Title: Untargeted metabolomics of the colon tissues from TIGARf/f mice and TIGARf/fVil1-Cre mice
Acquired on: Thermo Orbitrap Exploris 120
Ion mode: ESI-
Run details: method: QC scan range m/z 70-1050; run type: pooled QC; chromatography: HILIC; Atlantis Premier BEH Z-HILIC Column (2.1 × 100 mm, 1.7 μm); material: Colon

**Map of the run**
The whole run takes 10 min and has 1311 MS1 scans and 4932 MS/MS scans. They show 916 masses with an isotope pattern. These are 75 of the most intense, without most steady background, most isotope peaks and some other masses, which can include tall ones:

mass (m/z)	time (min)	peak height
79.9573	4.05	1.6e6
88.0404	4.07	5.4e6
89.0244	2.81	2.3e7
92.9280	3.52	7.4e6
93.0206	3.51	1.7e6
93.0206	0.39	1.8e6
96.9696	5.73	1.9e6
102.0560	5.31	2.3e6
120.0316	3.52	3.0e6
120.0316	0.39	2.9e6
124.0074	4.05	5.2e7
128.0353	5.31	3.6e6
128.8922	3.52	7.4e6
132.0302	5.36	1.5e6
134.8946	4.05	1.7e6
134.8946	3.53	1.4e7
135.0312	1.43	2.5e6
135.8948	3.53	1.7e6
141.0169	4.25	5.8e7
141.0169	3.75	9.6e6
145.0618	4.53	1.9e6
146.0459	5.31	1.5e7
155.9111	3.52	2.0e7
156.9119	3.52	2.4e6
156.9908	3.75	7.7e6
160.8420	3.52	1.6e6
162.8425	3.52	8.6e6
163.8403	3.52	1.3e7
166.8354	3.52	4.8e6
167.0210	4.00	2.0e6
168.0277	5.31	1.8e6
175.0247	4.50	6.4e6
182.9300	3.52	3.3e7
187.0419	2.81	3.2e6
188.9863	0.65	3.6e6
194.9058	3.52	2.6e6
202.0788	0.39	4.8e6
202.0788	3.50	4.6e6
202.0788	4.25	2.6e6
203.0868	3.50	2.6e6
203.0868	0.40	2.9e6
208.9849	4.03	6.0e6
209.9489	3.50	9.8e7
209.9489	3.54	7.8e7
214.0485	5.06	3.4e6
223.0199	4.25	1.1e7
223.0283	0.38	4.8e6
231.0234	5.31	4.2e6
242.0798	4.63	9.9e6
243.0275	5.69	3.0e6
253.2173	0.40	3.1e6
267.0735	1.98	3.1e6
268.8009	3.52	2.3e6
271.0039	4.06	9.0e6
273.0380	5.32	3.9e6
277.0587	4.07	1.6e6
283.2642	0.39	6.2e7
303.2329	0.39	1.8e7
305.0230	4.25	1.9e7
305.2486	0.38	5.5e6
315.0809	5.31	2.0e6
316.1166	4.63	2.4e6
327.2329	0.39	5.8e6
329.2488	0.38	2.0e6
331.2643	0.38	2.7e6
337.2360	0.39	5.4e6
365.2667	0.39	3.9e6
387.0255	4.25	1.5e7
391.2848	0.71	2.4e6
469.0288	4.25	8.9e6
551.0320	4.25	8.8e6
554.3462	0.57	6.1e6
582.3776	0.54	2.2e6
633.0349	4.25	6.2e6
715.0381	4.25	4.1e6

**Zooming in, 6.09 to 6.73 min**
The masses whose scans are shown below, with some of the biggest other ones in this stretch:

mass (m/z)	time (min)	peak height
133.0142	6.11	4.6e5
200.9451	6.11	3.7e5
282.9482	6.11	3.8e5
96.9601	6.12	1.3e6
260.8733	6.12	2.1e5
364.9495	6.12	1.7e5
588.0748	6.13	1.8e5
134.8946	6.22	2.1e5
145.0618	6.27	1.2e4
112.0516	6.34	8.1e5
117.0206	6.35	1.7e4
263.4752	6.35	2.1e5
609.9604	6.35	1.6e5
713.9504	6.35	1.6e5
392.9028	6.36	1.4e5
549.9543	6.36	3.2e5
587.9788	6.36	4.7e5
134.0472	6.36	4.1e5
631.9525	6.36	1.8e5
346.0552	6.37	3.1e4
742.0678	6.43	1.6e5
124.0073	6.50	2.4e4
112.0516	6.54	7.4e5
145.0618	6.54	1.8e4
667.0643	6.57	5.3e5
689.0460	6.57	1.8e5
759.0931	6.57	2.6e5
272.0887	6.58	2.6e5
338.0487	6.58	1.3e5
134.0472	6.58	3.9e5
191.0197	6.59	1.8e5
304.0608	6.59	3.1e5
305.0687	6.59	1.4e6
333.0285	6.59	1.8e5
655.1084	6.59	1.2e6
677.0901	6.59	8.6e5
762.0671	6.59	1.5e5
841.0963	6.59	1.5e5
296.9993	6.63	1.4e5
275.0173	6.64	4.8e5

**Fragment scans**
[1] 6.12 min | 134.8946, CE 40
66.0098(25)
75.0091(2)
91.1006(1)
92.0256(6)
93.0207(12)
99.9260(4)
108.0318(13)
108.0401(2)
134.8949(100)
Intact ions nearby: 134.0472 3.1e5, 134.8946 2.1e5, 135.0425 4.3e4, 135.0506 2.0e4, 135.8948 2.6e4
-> Formula: undetermined. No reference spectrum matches.

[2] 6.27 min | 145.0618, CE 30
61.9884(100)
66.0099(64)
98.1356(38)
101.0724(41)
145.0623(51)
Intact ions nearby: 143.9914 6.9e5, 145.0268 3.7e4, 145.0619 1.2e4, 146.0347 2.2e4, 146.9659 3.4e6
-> Composition C5H9N2O3-; not identified further.

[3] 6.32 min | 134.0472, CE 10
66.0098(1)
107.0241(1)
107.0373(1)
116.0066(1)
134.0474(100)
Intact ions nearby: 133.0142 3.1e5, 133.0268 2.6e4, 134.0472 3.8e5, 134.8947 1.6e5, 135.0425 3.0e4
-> Composition C5H4N5-; not identified further.

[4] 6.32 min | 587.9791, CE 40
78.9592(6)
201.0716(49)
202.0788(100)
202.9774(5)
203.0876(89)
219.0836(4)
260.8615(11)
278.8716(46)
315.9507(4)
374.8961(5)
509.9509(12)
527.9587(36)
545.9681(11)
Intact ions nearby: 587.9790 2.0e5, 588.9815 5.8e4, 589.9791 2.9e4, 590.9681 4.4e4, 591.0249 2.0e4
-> Reads as inorganic or metal-containing ion.

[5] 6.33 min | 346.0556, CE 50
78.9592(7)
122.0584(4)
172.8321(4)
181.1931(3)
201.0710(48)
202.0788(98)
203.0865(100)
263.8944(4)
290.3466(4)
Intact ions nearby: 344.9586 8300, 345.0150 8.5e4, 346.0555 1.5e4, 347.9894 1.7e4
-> Best ion formula, uncertain: C10H13N5O7P-. Some main peaks are unassigned, so the spectrum may be mixed.

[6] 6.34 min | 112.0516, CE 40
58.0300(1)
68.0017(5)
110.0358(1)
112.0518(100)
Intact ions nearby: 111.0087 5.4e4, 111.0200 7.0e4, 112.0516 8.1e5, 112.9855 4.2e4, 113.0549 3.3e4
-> Ion C4H6N3O-, likely [M-H]- of C4H7N3O; structure open.
Ranked candidates for C4H7N3O [M-H]-: Creatinine, CN1CC(=O)NC1=N 16%; 3-cyano-1,1-dimethylurea, CN(C)C(=O)NC#N 16%; none of these 68%

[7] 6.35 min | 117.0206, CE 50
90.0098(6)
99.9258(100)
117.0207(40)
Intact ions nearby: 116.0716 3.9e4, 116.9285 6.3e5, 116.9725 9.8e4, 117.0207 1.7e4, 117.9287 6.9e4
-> Reads as inorganic or metal-containing ion. The spectrum may be mixed.

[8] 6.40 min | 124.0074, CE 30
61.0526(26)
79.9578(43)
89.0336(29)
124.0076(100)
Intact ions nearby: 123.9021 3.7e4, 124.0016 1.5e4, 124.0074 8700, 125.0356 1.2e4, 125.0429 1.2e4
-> Ion C2H6NO3S-, likely [M-H]- of C2H7NO3S; structure open. The spectrum may be mixed.

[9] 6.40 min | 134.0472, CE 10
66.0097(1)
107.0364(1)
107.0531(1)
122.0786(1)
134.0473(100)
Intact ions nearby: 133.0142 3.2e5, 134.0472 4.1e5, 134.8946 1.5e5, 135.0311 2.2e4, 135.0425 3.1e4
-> Composition C5H4N5-; not identified further.

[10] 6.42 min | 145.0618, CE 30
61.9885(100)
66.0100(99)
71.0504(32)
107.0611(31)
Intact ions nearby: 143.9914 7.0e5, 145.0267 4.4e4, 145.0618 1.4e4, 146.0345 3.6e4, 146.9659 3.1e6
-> Composition C5H9N2O3-; not identified further.

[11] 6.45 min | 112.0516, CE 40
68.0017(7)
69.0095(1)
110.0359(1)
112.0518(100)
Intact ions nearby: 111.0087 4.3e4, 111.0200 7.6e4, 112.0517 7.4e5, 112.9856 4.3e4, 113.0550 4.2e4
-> Ion C4H6N3O-, likely [M-H]- of C4H7N3O; structure open.
Ranked candidates for C4H7N3O [M-H]-: Creatinine, CN1CC(=O)NC1=N 16%; 3-cyano-1,1-dimethylurea, CN(C)C(=O)NC#N 16%; none of these 68%

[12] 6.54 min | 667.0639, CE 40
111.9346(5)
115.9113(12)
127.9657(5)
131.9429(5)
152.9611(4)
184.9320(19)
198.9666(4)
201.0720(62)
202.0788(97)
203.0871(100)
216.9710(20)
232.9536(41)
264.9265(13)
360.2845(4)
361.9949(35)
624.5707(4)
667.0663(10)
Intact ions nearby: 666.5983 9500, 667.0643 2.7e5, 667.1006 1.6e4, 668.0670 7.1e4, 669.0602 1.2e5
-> Reads as inorganic or metal-containing ion.

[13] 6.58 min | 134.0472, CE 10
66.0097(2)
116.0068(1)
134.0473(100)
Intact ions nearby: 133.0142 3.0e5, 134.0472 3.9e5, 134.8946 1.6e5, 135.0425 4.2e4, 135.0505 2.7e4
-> Composition C5H4N5-; not identified further.

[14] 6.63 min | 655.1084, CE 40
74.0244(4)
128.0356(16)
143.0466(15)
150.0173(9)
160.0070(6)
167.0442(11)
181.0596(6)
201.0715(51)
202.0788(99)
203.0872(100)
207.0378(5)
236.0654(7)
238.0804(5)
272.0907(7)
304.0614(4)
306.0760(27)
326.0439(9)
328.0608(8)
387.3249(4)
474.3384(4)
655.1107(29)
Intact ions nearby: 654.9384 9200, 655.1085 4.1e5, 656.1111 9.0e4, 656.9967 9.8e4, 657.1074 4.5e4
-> By mass alone: 143.0466 C5H7N2O3-, 128.0356 C5H6NO3-. Formula: undetermined. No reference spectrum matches.

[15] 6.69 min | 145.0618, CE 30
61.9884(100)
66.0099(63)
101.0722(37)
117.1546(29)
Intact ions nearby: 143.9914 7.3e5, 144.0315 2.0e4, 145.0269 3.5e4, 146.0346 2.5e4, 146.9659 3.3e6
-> Composition C5H9N2O3-; not identified further.

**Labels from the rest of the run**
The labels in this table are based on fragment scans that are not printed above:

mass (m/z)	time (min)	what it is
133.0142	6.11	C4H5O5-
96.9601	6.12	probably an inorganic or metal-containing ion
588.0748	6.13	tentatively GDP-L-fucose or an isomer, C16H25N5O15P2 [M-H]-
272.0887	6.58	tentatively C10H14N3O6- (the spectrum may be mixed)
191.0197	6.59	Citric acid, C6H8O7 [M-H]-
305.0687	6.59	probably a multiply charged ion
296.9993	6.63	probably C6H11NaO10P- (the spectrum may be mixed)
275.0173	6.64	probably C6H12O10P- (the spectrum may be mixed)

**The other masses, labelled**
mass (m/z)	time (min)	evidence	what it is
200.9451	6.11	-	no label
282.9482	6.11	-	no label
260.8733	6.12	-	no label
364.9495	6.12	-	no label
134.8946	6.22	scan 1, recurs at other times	no label (perhaps background, or a peak's tail)
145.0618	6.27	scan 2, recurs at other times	C5H9N2O3- (perhaps background, or a peak's tail)
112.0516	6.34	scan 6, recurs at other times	probably C4H7N3O [M-H]- (perhaps background, or a peak's tail)
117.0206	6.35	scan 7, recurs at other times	probably an inorganic or metal-containing ion (perhaps background, or a peak's tail)
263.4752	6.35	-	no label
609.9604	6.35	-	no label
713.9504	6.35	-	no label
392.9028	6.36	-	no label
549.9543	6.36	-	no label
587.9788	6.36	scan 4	probably an inorganic or metal-containing ion
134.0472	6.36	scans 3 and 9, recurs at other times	C5H4N5- (perhaps background, or a peak's tail)
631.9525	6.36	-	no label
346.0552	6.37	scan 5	tentatively C10H13N5O7P- (the spectrum may be mixed)
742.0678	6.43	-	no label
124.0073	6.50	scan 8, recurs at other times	probably C2H7NO3S [M-H]- (the spectrum may be mixed) (perhaps background, or a peak's tail)
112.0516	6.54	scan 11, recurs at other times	probably C4H7N3O [M-H]- (perhaps background, or a peak's tail)
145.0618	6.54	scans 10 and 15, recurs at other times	C5H9N2O3- (perhaps background, or a peak's tail)
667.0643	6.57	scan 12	probably an inorganic or metal-containing ion
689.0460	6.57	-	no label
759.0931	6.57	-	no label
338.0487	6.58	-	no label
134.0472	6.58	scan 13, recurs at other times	C5H4N5- (perhaps background, or a peak's tail)
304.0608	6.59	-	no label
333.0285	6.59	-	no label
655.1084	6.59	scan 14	no label
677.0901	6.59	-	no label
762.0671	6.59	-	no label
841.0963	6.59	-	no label